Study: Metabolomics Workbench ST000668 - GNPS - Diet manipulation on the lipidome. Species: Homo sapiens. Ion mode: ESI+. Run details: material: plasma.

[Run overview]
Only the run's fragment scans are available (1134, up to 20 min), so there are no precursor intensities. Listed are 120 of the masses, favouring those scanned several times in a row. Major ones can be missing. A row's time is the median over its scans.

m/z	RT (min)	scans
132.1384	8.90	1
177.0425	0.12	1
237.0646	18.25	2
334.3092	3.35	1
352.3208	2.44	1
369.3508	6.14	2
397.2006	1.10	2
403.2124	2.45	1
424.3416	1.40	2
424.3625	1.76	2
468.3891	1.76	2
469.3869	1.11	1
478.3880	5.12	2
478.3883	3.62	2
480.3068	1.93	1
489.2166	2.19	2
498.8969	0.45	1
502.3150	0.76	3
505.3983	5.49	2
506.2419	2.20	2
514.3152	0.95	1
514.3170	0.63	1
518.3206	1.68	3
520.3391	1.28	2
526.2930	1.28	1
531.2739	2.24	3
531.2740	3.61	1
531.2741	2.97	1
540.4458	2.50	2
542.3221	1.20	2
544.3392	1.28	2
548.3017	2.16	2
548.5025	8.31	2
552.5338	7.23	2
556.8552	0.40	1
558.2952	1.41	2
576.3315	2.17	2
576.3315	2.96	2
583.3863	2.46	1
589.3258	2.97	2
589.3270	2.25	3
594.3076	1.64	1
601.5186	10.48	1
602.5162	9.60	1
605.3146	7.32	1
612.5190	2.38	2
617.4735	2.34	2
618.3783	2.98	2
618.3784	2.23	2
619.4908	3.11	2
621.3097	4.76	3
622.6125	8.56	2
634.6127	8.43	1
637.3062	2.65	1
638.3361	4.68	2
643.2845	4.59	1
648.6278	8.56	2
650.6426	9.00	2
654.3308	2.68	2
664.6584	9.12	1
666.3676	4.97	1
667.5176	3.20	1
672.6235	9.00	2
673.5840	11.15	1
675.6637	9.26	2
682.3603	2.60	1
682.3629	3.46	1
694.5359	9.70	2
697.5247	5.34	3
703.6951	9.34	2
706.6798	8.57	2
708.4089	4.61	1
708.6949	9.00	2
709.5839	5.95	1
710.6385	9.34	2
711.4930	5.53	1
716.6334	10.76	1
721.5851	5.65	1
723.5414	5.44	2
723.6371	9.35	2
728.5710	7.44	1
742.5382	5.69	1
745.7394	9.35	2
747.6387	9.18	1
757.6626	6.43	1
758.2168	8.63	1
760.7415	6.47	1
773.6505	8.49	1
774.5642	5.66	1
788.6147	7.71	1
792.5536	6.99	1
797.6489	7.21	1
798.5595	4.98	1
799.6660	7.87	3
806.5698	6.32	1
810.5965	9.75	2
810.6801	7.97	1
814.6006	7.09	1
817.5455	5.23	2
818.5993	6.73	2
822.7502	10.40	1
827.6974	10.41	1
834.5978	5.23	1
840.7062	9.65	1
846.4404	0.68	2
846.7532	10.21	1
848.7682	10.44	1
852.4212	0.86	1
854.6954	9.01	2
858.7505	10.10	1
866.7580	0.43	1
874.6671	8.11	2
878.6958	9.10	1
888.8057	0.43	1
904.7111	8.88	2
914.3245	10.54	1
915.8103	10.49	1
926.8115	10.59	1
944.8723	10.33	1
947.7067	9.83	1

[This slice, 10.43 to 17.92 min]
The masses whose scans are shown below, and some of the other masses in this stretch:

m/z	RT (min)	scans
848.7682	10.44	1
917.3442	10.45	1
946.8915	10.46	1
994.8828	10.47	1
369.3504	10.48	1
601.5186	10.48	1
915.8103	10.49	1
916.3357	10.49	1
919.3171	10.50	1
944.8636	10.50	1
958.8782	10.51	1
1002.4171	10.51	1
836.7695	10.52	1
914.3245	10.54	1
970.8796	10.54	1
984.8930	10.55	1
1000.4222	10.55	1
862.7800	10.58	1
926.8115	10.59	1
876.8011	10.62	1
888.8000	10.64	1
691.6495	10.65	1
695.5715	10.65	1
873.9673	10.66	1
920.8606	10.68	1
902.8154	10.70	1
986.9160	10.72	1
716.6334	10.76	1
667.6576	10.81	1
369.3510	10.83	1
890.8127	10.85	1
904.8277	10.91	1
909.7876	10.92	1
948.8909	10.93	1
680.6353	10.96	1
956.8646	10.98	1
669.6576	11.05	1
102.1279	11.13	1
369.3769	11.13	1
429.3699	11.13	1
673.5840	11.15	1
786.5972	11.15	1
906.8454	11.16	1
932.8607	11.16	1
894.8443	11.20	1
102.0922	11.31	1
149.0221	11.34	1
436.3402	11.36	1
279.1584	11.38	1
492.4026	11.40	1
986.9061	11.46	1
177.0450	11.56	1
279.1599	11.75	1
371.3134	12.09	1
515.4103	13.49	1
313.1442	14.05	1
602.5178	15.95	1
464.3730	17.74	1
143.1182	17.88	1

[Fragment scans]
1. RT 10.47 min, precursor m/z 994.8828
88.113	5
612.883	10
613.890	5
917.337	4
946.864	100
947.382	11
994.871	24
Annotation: Best ion formula, uncertain: C64H116NO6+. This scan alone may not settle the call.

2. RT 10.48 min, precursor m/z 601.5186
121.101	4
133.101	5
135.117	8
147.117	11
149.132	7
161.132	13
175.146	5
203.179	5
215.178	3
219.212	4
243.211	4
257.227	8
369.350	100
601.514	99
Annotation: Best ion formula, uncertain: C39H69O4+. Confidence 0.80.
Peak assignments:
  m/z 601.514 C39H69O4+ (precursor)
  m/z 369.350 C27H45+
  m/z 257.227 C19H29+
  m/z 203.179 C15H23+
  m/z 161.132 C12H17+
  m/z 149.132 C11H17+
  m/z 147.117 C11H15+
  m/z 135.117 C10H15+
  m/z 133.101 C10H13+

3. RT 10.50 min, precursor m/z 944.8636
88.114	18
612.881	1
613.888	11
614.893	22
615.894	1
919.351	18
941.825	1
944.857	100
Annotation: Ion formula C60H114NO6+; adduct and structure open. This scan alone may not settle the call.

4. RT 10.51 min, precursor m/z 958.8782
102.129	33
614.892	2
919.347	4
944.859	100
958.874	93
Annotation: Ion formula C61H116NO6+; adduct and structure open. Confidence 0.94. Class: Glycerolipids. This scan alone may not settle the call.
Peak assignments:
  m/z 958.874 C61H116NO6+ (precursor)
  m/z 944.859 C60H114NO6+

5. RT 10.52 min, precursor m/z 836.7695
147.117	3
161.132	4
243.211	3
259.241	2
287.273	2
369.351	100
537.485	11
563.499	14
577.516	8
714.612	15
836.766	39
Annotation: Likely formula C52H98O6 ([M+NH4]+, ion C52H102NO6+). Confidence 0.96. Class: Glycerolipids.
Peak assignments:
  m/z 836.766 C52H102NO6+ (precursor)
  m/z 577.516 C37H69O4+
  m/z 563.499 C36H67O4+
  m/z 537.485 C34H65O4+
  m/z 369.351 C27H45+

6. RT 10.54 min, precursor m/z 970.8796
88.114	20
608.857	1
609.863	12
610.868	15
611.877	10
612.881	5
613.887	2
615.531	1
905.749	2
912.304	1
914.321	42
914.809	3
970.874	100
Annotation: Best ion formula, uncertain: C62H116NO6+. This scan alone may not settle the call.

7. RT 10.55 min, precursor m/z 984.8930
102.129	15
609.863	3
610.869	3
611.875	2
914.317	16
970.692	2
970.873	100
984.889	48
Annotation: Best ion formula, uncertain: C63H118NO6+. This scan alone may not settle the call. Confidence 0.70.
Peak assignments:
  m/z 984.889 C63H118NO6+ (precursor)
  m/z 970.873 C62H116NO6+

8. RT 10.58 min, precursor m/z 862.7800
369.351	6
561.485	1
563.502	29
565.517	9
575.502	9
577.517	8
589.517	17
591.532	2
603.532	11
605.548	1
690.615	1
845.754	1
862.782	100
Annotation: Level 3: TG 51:2 | C54H100O6 | [M+NH4]+.
Peak assignments:
  m/z 862.782 C54H104NO6+ (precursor)
  m/z 603.532 C39H71O4+
  m/z 591.532 C38H71O4+
  m/z 589.517 C38H69O4+
  m/z 577.517 C37H69O4+
  m/z 575.502 C37H67O4+
  m/z 565.517 C36H69O4+
  m/z 563.502 C36H67O4+
  m/z 561.485 C36H65O4+
  m/z 369.351 C27H45+

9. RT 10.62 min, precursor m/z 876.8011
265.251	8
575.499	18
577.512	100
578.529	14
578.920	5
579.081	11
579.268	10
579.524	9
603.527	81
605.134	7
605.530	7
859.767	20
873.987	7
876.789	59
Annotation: Best ion formula, uncertain: C55H106NO6+. Another ion of the same compound would help confirm this.

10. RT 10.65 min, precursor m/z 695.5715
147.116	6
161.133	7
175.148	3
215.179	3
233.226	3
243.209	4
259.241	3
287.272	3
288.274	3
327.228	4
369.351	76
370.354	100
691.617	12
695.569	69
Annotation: A weak lead: CE 20:4, C47H76O2, [M+Na]+. Confidence 0.65.
Peak assignments:
  m/z 695.569 C47H76NaO2+ (precursor)
  m/z 369.351 C27H45+
  m/z 161.133 C12H17+
  m/z 147.116 C11H15+

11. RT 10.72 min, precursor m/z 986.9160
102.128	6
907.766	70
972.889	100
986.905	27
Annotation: Best ion formula, uncertain: C63H120NO6+. Confidence 0.88. Class: Glycerolipids. This scan alone may not settle the call.
Peak assignments:
  m/z 986.905 C63H120NO6+ (precursor)
  m/z 972.889 C62H118NO6+

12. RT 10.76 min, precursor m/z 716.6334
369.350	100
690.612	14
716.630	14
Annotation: Fragments are those of a cholesteryl ester. Mass fits CE 22:5, C49H78O2, as [M+NH4]+.
Peak assignments:
  m/z 716.630 C49H82NO2+ (precursor)
  m/z 369.350 C27H45+

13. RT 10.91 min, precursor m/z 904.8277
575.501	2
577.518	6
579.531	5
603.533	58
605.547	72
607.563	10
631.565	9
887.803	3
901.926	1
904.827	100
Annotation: [M+NH4]+ of TG 54:2, C57H106O6 (rule-based lipid annotation).
Peak assignments:
  m/z 904.827 C57H110NO6+ (precursor)
  m/z 631.565 C41H75O4+
  m/z 607.563 C39H75O4+
  m/z 605.547 C39H73O4+
  m/z 603.533 C39H71O4+
  m/z 579.531 C37H71O4+
  m/z 577.518 C37H69O4+

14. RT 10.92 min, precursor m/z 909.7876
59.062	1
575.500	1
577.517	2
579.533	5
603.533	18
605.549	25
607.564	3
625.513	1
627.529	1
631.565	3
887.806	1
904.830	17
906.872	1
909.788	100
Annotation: Appears at about the same time as scan 13, and together they fit one molecule, C57H106O6, as [M+NH4]+ there and [M+Na]+ here. That would make the ion C57H106NaO6+.

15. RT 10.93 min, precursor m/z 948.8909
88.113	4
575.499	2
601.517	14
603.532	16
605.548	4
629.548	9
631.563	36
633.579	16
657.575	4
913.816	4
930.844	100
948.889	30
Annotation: Ion formula C60H118NO6+; adduct and structure open. This scan alone may not settle the call. Much of the strong signal is not assigned to this ion.

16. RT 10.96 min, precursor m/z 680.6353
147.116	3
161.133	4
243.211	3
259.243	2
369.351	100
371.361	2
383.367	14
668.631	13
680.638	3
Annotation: Lipid: CE 19:2 (C46H78O2, [M+NH4]+).
Peak assignments:
  m/z 680.638 C46H82NO2+ (precursor)
  m/z 383.367 C28H47+
  m/z 369.351 C27H45+

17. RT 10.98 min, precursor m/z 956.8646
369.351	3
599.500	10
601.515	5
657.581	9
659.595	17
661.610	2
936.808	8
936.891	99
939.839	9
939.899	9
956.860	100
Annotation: Ion formula C61H114NO6+; adduct and structure open.

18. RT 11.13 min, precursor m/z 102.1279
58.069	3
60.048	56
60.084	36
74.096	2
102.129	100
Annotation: Best ion formula, uncertain: C6H16N+. May be an in-source fragment.

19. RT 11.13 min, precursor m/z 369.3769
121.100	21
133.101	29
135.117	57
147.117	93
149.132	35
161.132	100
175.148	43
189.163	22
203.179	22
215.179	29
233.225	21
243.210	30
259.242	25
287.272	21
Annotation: Fragments with one fitting formula: 161.132 C12H17+, 149.132 C11H17+, 147.117 C11H15+, 135.117 C10H15+, 133.101 C10H13+, 121.100 C9H13+.

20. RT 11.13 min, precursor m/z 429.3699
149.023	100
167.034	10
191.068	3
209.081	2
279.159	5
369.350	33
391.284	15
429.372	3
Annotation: Best ion formula, uncertain: C29H49O2+. This scan alone may not settle the call. Much of the strong signal is not assigned to this ion.

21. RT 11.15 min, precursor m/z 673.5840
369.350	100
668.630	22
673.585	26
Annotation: Tentative formulas, best first: C42H77N2O4+ 0.11.

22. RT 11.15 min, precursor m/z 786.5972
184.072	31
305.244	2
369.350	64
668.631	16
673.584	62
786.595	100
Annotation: Best ion formula, uncertain: C44H85NO8P+. Confidence 0.86. Class: Glycerophospholipids. This scan alone may not settle the call.
Peak assignments:
  m/z 786.595 C44H85NO8P+ (precursor)
  m/z 369.350 C27H45+
  m/z 184.072 C5H15NO4P+

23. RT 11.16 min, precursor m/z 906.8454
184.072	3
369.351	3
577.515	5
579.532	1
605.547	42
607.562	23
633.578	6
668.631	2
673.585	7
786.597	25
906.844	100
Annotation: [M+NH4]+ of TG 54:1, C57H108O6 (rule-based lipid annotation). Only the total of carbons and double bonds is known.
Peak assignments:
  m/z 906.844 C57H112NO6+ (precursor)
  m/z 633.578 C41H77O4+
  m/z 607.562 C39H75O4+
  m/z 605.547 C39H73O4+
  m/z 577.515 C37H69O4+
  m/z 369.351 C27H45+

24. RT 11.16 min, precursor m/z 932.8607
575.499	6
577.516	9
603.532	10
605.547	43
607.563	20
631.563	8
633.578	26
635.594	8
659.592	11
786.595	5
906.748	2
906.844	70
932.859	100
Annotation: Ion formula C59H114NO6+; adduct and structure open. Confidence 0.97. Class: Glycerolipids.
Peak assignments:
  m/z 932.859 C59H114NO6+ (precursor)
  m/z 906.844 C57H112NO6+
  m/z 659.592 C43H79O4+
  m/z 635.594 C41H79O4+
  m/z 633.578 C41H77O4+
  m/z 631.563 C41H75O4+
  m/z 607.563 C39H75O4+
  m/z 605.547 C39H73O4+
  m/z 603.532 C39H71O4+
  m/z 577.516 C37H69O4+
  m/z 575.499 C37H67O4+

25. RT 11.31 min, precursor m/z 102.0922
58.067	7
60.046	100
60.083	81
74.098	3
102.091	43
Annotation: Precursor loses C2H2O to 60.083, C3H6 to 60.046.

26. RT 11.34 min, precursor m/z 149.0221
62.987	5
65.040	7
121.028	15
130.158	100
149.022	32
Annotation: Best ion formula, uncertain: C8H5O3+. May be an in-source fragment. Much of the strong signal is not assigned to this ion.

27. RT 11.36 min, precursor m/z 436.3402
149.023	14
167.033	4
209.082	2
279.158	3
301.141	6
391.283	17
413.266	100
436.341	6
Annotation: Best ion formula, uncertain: C26H46NO4+. This scan alone may not settle the call. Much of the strong signal is not assigned to this ion.

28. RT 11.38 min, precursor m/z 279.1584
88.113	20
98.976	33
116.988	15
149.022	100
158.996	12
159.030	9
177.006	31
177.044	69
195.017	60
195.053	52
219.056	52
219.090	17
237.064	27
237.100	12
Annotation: Likely formula C16H22O4 ([M+H]+, ion C16H23O4+). Much of the strong signal is not assigned to this ion.

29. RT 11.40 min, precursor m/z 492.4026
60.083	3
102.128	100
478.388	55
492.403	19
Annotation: Best ion formula, uncertain: C30H54NO4+. This scan alone may not settle the call.

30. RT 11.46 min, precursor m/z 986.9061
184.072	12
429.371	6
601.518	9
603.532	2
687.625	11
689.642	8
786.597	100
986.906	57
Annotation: Ion formula C63H120NO6+; adduct and structure open. Much of the strong signal is not assigned to this ion.

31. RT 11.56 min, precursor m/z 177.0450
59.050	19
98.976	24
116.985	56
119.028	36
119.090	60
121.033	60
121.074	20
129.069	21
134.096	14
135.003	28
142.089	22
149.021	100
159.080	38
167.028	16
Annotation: Fragments with one fitting formula: 129.069 C10H9+.

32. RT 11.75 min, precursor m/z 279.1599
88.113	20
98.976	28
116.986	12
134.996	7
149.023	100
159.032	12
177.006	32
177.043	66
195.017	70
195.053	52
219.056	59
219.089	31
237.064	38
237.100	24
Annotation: Likely formula C16H22O4 ([M+H]+, ion C16H23O4+). Much of the strong signal is not assigned to this ion.

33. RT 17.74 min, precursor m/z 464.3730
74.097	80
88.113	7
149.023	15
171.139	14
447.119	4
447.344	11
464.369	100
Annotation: Best ion formula, uncertain: C28H50NO4+. Confidence 0.87.
Peak assignments:
  m/z 464.369 C28H50NO4+ (precursor)
  m/z 447.344 C28H47O4+
  m/z 149.023 C8H5O3+
  m/z 74.097 C4H12N+

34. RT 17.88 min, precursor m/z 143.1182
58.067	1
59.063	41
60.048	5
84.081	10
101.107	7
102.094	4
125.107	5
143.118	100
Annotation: Likely formula C7H14N2O ([M+H]+, ion C7H15N2O+).

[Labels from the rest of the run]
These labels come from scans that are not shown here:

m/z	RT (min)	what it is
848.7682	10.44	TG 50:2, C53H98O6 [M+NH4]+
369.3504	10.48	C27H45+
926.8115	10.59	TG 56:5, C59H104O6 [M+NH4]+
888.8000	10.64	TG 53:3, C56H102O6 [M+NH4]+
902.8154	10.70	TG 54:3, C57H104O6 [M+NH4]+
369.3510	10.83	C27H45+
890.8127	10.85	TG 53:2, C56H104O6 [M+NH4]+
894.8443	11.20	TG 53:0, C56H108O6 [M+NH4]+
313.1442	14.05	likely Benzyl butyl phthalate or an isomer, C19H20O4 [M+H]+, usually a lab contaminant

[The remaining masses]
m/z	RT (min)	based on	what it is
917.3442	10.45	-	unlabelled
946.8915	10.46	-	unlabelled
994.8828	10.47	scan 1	tentatively C64H116NO6+
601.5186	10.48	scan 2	tentatively C39H69O4+
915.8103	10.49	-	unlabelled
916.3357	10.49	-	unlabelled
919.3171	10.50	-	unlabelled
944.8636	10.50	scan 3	probably C60H114NO6+
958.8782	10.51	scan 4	probably C61H116NO6+
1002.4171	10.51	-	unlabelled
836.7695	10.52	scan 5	probably C52H98O6 [M+NH4]+
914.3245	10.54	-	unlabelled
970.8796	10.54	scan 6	tentatively C62H116NO6+
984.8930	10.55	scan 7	tentatively C63H118NO6+
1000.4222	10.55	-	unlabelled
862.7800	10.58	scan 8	TG 51:2, C54H100O6 [M+NH4]+
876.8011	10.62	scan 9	tentatively C55H106NO6+
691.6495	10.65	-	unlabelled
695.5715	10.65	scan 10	tentatively CE 20:4, C47H76O2 [M+Na]+
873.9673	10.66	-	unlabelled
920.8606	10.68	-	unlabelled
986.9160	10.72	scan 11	tentatively C63H120NO6+
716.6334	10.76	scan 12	CE 22:5, C49H78O2 [M+NH4]+
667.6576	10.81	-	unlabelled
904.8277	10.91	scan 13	TG 54:2, C57H106O6 [M+NH4]+
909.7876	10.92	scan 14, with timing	probably [M+Na]+ of the molecule that gives 904.8277 (TG 54:2)
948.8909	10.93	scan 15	probably C60H118NO6+ (the spectrum may be mixed)
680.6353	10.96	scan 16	CE 19:2, C46H78O2 [M+NH4]+
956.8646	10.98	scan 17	probably C61H114NO6+
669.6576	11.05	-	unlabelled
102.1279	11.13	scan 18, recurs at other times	tentatively C6H16N+ (perhaps background, or a peak's tail)
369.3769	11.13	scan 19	unlabelled
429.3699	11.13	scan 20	tentatively C29H49O2+ (the spectrum may be mixed)
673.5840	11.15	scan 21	unlabelled
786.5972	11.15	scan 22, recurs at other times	tentatively C44H85NO8P+ (perhaps background, or a peak's tail)
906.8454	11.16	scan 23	TG 54:1, C57H108O6 [M+NH4]+
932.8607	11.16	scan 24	C59H114NO6+
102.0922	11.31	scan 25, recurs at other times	unlabelled (perhaps background, or a peak's tail)
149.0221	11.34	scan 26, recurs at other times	tentatively C8H5O3+ (the spectrum may be mixed) (perhaps background, or a peak's tail)
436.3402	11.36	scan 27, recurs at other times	tentatively C26H46NO4+ (the spectrum may be mixed) (perhaps background, or a peak's tail)
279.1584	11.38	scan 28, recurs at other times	probably C16H22O4 [M+H]+ (the spectrum may be mixed) (perhaps background, or a peak's tail)
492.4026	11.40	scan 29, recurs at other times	tentatively C30H54NO4+ (perhaps background, or a peak's tail)
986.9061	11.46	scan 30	probably C63H120NO6+ (the spectrum may be mixed)
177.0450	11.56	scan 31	unlabelled
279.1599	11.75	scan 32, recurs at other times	probably C16H22O4 [M+H]+ (the spectrum may be mixed) (perhaps background, or a peak's tail)
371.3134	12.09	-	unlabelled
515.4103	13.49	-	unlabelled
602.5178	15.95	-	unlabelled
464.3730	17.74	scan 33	tentatively C28H50NO4+
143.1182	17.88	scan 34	probably C7H14N2O [M+H]+

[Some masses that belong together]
- At 10.91 min, 2 masses probably come from one molecule, TG 54:2 (C57H106O6): 904.8277 [M+NH4]+ and 909.7876 [M+Na]+.